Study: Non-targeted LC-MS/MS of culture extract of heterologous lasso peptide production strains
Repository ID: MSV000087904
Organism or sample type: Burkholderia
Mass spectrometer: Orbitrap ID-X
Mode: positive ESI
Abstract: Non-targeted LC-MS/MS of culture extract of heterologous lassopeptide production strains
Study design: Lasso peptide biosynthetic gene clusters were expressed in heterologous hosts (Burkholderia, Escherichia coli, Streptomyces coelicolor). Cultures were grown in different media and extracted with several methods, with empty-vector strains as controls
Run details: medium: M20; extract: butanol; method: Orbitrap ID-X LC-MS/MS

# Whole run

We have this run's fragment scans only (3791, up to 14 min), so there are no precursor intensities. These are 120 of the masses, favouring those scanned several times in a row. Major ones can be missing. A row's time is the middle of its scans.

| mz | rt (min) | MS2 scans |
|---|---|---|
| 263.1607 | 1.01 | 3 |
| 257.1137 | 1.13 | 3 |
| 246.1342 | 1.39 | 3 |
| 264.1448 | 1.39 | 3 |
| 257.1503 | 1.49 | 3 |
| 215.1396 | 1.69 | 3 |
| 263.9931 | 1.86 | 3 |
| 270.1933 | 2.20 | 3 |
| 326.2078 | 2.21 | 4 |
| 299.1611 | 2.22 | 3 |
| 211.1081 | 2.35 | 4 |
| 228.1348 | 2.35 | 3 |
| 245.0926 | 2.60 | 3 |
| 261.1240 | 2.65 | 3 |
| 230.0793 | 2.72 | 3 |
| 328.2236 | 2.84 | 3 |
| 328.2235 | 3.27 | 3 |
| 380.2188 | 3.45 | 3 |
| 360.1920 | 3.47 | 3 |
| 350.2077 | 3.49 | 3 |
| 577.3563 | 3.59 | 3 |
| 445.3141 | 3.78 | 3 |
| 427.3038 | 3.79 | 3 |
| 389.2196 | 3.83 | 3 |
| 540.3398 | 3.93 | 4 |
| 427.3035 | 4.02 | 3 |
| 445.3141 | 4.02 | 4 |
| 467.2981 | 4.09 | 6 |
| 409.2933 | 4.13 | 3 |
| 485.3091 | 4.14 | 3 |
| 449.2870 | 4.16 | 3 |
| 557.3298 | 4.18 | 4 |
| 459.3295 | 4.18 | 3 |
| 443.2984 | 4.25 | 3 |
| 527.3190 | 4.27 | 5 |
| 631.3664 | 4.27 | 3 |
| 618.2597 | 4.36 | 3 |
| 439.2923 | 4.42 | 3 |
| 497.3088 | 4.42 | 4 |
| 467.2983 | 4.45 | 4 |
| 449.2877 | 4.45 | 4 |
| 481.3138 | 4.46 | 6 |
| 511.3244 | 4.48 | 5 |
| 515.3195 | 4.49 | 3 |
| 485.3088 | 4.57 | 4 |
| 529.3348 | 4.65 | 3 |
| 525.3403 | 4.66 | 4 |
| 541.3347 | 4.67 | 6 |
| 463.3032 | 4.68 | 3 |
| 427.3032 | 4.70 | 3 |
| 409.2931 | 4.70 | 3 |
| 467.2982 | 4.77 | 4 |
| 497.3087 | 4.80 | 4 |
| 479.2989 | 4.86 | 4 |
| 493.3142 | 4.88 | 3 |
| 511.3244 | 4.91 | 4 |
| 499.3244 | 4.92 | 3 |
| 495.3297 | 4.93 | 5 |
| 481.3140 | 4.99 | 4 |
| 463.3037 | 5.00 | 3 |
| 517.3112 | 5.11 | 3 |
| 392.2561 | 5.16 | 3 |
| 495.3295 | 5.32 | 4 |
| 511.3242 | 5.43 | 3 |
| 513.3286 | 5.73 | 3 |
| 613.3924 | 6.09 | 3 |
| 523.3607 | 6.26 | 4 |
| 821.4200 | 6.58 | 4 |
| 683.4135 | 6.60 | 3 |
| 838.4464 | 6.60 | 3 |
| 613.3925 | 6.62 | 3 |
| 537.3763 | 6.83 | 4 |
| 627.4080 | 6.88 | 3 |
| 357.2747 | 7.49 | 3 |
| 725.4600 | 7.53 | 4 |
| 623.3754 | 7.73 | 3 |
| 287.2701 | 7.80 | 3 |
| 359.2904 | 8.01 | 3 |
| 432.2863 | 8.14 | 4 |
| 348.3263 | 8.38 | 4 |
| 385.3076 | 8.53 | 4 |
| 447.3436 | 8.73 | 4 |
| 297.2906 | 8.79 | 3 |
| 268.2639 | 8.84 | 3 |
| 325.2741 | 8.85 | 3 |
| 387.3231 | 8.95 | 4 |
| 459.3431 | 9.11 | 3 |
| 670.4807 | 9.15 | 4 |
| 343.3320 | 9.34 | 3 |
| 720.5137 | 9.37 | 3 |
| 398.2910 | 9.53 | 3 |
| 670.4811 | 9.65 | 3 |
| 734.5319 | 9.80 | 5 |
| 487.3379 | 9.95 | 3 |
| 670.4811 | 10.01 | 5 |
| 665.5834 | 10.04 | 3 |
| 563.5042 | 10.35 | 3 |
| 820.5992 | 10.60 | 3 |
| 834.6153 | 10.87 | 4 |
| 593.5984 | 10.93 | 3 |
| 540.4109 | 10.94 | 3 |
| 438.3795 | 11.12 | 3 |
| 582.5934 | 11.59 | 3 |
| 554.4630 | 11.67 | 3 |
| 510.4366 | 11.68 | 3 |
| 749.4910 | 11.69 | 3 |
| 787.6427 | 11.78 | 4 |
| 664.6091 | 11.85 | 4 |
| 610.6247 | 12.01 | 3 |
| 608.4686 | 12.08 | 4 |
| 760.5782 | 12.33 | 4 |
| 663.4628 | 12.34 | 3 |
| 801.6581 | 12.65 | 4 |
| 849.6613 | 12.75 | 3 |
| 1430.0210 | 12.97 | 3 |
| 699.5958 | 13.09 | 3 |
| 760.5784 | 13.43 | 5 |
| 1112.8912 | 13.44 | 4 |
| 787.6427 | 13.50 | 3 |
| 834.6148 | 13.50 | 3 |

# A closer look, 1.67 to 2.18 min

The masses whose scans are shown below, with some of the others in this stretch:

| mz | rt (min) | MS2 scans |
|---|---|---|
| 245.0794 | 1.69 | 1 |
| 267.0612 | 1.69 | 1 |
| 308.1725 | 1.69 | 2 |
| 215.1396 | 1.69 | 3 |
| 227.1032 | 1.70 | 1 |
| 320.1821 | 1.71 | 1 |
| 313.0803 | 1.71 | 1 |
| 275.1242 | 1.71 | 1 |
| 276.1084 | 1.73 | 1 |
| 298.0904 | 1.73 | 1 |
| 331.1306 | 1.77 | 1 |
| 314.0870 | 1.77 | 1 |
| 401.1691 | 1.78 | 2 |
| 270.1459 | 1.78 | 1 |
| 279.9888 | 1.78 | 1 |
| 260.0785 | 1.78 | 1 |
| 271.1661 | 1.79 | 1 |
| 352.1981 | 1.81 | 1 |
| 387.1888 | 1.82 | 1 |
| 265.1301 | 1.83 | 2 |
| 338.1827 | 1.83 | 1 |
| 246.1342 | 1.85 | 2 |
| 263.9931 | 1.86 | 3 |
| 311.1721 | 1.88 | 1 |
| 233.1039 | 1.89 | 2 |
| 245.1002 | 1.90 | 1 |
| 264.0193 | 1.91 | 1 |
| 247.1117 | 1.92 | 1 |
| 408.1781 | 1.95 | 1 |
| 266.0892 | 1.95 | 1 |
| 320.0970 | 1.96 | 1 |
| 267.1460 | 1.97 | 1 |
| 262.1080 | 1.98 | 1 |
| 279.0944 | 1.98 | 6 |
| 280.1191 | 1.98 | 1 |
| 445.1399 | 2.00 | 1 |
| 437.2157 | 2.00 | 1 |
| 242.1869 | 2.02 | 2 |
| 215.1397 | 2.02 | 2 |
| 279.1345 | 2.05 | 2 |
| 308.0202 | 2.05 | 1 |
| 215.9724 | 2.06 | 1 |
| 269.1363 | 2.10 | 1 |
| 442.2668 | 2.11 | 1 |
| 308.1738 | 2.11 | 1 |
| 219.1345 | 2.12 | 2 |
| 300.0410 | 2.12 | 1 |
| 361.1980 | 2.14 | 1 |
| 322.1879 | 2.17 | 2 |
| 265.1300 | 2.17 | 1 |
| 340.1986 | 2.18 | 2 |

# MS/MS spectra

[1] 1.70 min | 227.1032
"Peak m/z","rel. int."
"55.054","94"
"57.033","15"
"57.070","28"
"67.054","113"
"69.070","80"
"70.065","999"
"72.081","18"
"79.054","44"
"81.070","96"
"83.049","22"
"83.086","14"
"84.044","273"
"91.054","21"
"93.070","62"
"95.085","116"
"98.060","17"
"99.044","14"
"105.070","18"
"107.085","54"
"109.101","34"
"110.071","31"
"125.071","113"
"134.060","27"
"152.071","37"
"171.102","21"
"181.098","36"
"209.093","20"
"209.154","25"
[M+H]+ of C10H14N2O4; a weak lead is Cyclo(Pro-Glu), O=C(O)CCC1NC(=O)C2CCCN2C1=O or something close to it. Estimated probability 0.63. Likely class: Carboxylic acids and derivatives.
Assigned peaks:
125.071: C6H9N2O+
107.085: C8H11+
95.085: C7H11+
93.070: C7H9+
84.044: C4H6NO+
81.070: C6H9+
79.054: C6H7+
70.065: C4H8N+
69.070: C5H9+
67.054: C5H7+
55.054: C4H7+

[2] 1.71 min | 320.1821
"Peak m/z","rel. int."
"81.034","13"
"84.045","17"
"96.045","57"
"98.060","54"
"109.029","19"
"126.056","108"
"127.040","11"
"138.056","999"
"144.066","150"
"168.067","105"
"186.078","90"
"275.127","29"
Low-mass fragments fit 98.060 C5H8NO+, 96.045 C5H6NO+. No confident formula. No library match.

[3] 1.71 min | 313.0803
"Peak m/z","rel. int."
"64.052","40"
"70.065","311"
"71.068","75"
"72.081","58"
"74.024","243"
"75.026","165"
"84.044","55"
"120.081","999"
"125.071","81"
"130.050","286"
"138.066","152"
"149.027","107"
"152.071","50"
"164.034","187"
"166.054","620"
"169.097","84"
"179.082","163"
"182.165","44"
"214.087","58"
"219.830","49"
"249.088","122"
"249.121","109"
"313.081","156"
Ion C11H18KN2O6+, likely [M+K]+ of C11H18N2O6; structure open. This ion alone may not settle the call. Estimated probability 0.70.
Assigned peaks:
313.081: C11H18KN2O6+ precursor
179.082: C9H11N2O2+
169.097: C8H13N2O2+
164.034: C8H6NO3+
152.071: C8H10NO2+
130.050: C5H8NO3+
125.071: C6H9N2O+
120.081: C8H10N+
84.044: C4H6NO+
74.024: C2H4NO2+
72.081: C4H10N+
70.065: C4H8N+

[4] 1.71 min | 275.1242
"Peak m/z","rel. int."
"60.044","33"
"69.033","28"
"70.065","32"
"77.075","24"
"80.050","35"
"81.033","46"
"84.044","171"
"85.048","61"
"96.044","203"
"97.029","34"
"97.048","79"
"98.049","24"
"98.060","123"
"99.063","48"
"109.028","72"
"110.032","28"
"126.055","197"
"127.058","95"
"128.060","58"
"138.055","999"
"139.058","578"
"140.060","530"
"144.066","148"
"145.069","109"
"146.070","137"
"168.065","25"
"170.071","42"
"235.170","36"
Elutes with scan 3, and together they fit one molecule, C11H18N2O6, as [M+K]+ there and [M+H]+ here. The ion is then C11H19N2O6+.
Assigned peaks:
144.066: C6H10NO3+
138.055: C7H8NO2+
126.055: C6H8NO2+
109.028: C6H5O2+
98.060: C5H8NO+
96.044: C5H6NO+
84.044: C4H6NO+
81.033: C5H5O+

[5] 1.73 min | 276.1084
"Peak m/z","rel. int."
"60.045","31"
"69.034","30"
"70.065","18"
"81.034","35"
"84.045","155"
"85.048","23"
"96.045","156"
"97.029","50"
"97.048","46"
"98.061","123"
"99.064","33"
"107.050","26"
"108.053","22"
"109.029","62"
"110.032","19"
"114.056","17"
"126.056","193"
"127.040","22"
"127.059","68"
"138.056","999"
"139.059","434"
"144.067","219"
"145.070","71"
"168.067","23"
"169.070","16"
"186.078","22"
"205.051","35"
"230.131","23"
Best ion formula, uncertain: C11H18NO7+. A better scan would help confirm this. Estimated probability 0.85.
Possible structures (probability):
N-Acetylmuramic Acid, CC(=O)NC1C(O)OC(CO)C(O)C1OC(C)C(=O)O as [M+H-H2O]+ 12%
CC(O)=NC1C2OCC(O2)C(O)C1OC(C)C(=O)O as [M+H]+ 5%
something else 83%
Assigned peaks:
144.067: C6H10NO3+
138.056: C7H8NO2+
126.056: C6H8NO2+
109.029: C6H5O2+
98.061: C5H8NO+
97.029: C5H5O2+
96.045: C5H6NO+
84.045: C4H6NO+

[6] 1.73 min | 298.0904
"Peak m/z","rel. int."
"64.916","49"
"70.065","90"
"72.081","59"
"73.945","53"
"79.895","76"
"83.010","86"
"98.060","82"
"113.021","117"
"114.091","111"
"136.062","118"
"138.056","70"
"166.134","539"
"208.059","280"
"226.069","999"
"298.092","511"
Low-mass fragments fit 138.056 C7H8NO2+, 136.062 C5H6N5+, 114.091 C6H12NO+, 98.060 C5H8NO+, 72.081 C4H10N+, 70.065 C4H8N+. No confident formula. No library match.

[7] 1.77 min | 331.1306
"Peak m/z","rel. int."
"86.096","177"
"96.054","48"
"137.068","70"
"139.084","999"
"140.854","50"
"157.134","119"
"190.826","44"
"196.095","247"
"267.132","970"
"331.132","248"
Ion C12H24N2NaO5S+, likely [M+Na]+ of C12H24N2O5S; structure open. Estimated probability 0.86.
Possible structures for C12H24N2O5S [M+Na]+ (probability):
C[S+]([O-])CCNC(=O)CCNC(=O)C(O)C(C)(C)CO (in silico) 14%
something else 86%
Assigned peaks:
331.132: C12H24N2NaO5S+ precursor
267.132: C11H20N2NaO4+ (loss of CH4OS)
196.095: C8H15NNaO3+
157.134: C8H17N2O+
139.084: C5H12N2NaO+
137.068: C5H10N2NaO+
86.096: C5H12N+

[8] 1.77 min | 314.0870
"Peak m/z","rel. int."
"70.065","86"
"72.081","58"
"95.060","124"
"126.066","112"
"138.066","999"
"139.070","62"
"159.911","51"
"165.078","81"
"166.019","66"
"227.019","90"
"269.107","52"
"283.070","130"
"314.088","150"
Low-mass fragments fit 138.066 C6H8N3O+, 126.066 C5H8N3O+, 95.060 C5H7N2+, 72.081 C4H10N+, 70.065 C4H8N+. No confident formula. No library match.

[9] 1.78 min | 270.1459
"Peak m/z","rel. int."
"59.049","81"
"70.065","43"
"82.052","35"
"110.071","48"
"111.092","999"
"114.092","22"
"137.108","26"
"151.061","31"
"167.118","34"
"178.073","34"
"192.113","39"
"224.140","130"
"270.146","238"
Precursor loses CH2O2 to 224.140. Formula candidates: C12H20N3O4+ 0.57. If right, neutral C12H19N3O4, [M+H]+. Under C12H20N3O4+: assigned ions: 224.140 C11H18N3O2+, 111.092 C6H11N2+, 110.071 C5H8N3+, 70.065 C4H8N+, 59.049 C3H7O+. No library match.

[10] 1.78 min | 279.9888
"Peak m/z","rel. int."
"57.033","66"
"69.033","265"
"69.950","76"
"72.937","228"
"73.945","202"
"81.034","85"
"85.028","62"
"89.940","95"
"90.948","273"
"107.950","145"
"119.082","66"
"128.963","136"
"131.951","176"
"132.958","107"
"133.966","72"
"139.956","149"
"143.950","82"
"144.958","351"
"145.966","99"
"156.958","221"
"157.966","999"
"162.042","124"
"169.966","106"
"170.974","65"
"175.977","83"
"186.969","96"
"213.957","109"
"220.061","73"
Likely inorganic or metal-containing ion. Estimated probability 0.80.

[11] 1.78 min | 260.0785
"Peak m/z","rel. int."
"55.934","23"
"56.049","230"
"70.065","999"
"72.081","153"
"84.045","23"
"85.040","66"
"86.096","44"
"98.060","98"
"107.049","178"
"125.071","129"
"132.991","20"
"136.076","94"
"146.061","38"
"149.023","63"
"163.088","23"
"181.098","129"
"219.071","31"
Formula candidates: C11H10N5O3+ 0.89. If right, neutral C11H9N5O3, [M+H]+. Under C11H10N5O3+: assigned ions: 149.023 C8H5O3+, 136.076 C8H10NO+, 107.049 C7H7O+, 85.040 C3H5N2O+, 56.049 C3H6N+. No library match.

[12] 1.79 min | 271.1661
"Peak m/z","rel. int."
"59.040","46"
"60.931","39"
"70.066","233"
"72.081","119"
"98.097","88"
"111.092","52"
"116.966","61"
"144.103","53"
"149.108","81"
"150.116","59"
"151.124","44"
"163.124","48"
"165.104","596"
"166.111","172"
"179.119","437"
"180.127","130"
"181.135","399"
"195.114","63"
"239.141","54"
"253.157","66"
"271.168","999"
Low-mass fragments fit 151.124 C9H15N2+, 149.108 C9H13N2+, 144.103 C7H14NO2+, 98.097 C6H12N+, 72.081 C4H10N+, 70.066 C4H8N+. Possible markers: 70.066 (proline immonium). No confident formula. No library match.

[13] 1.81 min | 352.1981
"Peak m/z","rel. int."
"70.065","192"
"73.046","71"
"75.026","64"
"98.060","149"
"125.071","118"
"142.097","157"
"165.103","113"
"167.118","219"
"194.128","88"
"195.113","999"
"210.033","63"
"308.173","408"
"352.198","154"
Low-mass fragments fit 167.118 C9H15N2O+, 165.103 C9H13N2O+, 142.097 C6H12N3O+, 125.071 C6H9N2O+, 98.060 C5H8NO+, 70.065 C4H8N+. Possible markers: 70.065 (proline immonium). Formula candidates: C16H26N5O4+ 0.34. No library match.

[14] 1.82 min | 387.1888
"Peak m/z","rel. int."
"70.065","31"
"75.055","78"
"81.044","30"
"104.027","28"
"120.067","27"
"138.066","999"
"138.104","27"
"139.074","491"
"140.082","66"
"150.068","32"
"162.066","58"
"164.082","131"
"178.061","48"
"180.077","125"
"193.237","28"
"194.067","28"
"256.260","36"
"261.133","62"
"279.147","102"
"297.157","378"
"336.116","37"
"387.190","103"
Low-mass fragments fit 140.082 C6H10N3O+, 138.066 C6H8N3O+, 75.055 C2H7N2O+. No confident formula. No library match.

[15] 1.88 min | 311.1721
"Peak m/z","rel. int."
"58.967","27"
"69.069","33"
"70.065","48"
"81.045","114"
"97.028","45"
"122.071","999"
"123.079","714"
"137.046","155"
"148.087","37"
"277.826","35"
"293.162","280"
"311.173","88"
Best ion formula, uncertain: C14H23N4O4+. This ion alone may not settle the call. Estimated probability 0.64.
Assigned peaks:
311.173: C14H23N4O4+ precursor
137.046: C5H5N4O+
123.079: C6H9N3+•
122.071: C6H8N3+
97.028: C5H5O2+
81.045: C4H5N2+
70.065: C4H8N+

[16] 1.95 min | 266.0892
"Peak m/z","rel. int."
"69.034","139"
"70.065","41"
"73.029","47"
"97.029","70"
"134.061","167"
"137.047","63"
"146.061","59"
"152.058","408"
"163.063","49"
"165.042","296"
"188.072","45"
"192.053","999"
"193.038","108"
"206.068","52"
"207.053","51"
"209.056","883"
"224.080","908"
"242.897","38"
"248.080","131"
Best ion formula, uncertain: C10H12N5O4+. Estimated probability 0.64.
Assigned peaks:
209.056: C9H9N2O4+ (loss of CH3N3)
206.068: C8H8N5O2+ (loss of C2H4O2)
192.053: C9H8N2O3+•
165.042: C8H7NO3+•
152.058: C7H8N2O2+•
137.047: C5H5N4O+
134.061: C8H8NO+
97.029: C5H5O2+
73.029: C3H5O2+
70.065: C4H8N+
69.034: C4H5O+

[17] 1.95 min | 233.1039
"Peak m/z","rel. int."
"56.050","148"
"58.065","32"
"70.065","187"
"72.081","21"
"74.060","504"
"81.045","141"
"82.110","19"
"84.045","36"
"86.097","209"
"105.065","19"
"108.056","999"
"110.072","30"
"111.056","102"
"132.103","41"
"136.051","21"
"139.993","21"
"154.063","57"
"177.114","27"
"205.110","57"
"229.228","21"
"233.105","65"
Ion C11H13N4O2+, likely [M+H]+ of C11H12N4O2; structure open. Estimated probability 0.82.
Assigned peaks:
233.105: C11H13N4O2+ precursor
111.056: C5H7N2O+
108.056: C5H6N3+
81.045: C4H5N2+
74.060: C3H8NO+
70.065: C4H8N+
56.050: C3H6N+

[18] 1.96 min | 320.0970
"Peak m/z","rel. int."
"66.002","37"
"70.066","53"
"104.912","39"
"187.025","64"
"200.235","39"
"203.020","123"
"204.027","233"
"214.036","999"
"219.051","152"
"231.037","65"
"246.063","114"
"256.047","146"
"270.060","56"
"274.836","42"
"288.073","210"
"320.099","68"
Best ion formula, uncertain: C11H15N5NaO5+. This ion alone may not settle the call. Estimated probability 0.55.
Assigned peaks:
320.099: C11H15N5NaO5+ precursor
246.063: C10H8N5O3+
231.037: C9H8N2NaO4+ (loss of C2H7N3O)
219.051: C9H7N4O3+
70.066: C4H8N+

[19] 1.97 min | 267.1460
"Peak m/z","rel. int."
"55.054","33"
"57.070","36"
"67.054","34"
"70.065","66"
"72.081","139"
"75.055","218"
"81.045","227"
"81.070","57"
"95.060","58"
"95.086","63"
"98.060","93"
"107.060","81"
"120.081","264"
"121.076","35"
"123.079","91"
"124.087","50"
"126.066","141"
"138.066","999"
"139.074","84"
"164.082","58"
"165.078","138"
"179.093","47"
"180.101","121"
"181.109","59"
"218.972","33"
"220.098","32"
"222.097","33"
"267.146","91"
Formula candidates: C12H19N4O3+ 0.63. If right, neutral C12H18N4O3, [M+H]+. Under C12H19N4O3+: assigned product ions: 181.109 C8H13N4O+, 180.101 C10H14NO2+, 179.093 C8H11N4O+, 165.078 C7H9N4O+, 164.082 C8H10N3O+, 138.066 C6H8N3O+, 126.066 C5H8N3O+, 124.087 C6H10N3+, 120.081 C8H10N+, 107.060 C6H7N2+, 98.060 C5H8NO+, 95.086 C7H11+, 95.060 C5H7N2+, 81.070 C6H9+, 81.045 C4H5N2+, 75.055 C2H7N2O+, 72.081 C4H10N+, 70.065 C4H8N+. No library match.

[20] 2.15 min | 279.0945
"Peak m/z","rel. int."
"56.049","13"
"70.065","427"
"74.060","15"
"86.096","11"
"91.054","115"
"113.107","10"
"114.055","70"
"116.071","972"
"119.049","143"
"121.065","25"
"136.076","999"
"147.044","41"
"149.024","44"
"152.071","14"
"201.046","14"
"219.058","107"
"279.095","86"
Low-mass fragments fit 136.076 C8H10NO+, 116.071 C5H10NO2+, 114.055 C5H8NO2+, 91.054 C7H7+, 70.065 C4H8N+. Possible markers: 136.076 (tyrosine immonium), 70.065 (proline immonium). Formula candidates: C8H15N4O7+ 0.14. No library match.

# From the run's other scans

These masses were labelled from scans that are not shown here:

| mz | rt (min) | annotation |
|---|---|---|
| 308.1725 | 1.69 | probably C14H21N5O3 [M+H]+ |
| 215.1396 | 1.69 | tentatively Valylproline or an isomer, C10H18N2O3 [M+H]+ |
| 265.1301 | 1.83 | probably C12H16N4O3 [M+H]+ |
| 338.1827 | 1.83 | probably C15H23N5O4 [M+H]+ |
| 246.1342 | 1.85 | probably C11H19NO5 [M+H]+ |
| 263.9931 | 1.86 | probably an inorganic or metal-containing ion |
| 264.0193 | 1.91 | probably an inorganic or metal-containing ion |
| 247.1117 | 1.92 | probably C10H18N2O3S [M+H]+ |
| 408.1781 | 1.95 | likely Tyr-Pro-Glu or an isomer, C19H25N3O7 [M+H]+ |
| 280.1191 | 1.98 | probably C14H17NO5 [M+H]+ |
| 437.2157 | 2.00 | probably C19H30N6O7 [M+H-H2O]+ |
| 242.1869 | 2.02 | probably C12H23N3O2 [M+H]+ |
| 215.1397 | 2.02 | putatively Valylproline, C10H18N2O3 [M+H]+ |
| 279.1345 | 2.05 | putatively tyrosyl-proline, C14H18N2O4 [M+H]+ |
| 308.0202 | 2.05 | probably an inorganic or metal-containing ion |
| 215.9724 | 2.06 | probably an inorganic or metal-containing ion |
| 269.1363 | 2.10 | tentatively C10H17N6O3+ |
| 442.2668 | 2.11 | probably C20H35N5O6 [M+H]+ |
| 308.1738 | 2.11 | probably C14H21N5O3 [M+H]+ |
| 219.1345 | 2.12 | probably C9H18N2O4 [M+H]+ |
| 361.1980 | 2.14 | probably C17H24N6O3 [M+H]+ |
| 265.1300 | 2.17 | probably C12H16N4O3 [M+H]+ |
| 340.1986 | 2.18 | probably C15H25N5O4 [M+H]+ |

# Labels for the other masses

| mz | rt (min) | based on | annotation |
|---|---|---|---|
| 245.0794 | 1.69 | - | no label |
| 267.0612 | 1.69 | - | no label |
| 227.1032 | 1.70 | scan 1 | tentatively Cyclo(Pro-Glu) or an isomer, C10H14N2O4 [M+H]+ |
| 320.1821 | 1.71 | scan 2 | no label |
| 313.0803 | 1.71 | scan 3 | probably C11H18N2O6 [M+K]+ |
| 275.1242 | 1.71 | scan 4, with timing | probably [M+H]+ of the molecule that gives 313.0803 (C11H18N2O6) |
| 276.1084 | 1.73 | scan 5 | tentatively C11H18NO7+ |
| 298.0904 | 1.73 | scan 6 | no label |
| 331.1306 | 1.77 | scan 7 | probably C12H24N2O5S [M+Na]+ |
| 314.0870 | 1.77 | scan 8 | no label |
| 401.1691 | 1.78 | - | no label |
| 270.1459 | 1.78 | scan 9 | no label |
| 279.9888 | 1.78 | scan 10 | probably an inorganic or metal-containing ion |
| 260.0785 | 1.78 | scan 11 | no label |
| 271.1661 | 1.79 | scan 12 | no label |
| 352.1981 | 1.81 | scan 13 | no label |
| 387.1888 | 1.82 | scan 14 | no label |
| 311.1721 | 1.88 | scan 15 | tentatively C14H23N4O4+ |
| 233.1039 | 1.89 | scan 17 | probably C11H12N4O2 [M+H]+ |
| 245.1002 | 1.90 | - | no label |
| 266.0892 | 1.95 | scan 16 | tentatively C10H12N5O4+ |
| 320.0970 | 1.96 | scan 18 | tentatively C11H15N5NaO5+ |
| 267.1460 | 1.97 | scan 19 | no label |
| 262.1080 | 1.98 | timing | probably [M+H-H2O]+ of the molecule that gives 280.1191 (C14H17NO5) |
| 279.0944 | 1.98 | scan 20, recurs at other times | no label (perhaps background, or a peak's tail) |
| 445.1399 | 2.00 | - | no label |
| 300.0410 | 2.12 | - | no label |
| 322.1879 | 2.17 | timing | probably [M+H-H2O]+ of the molecule that gives 340.1986 (C15H25N5O4) |

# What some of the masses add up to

- At 1.71 min, 2 masses probably come from one molecule, C11H18N2O6: 313.0803 [M+K]+ and 275.1242 [M+H]+.
- At 1.98 min, 2 masses probably come from one molecule, C14H17NO5: 280.1191 [M+H]+ and 262.1080 [M+H-H2O]+.
- At 2.18 min, 2 masses probably come from one molecule, C15H25N5O4: 340.1986 [M+H]+ and 322.1879 [M+H-H2O]+.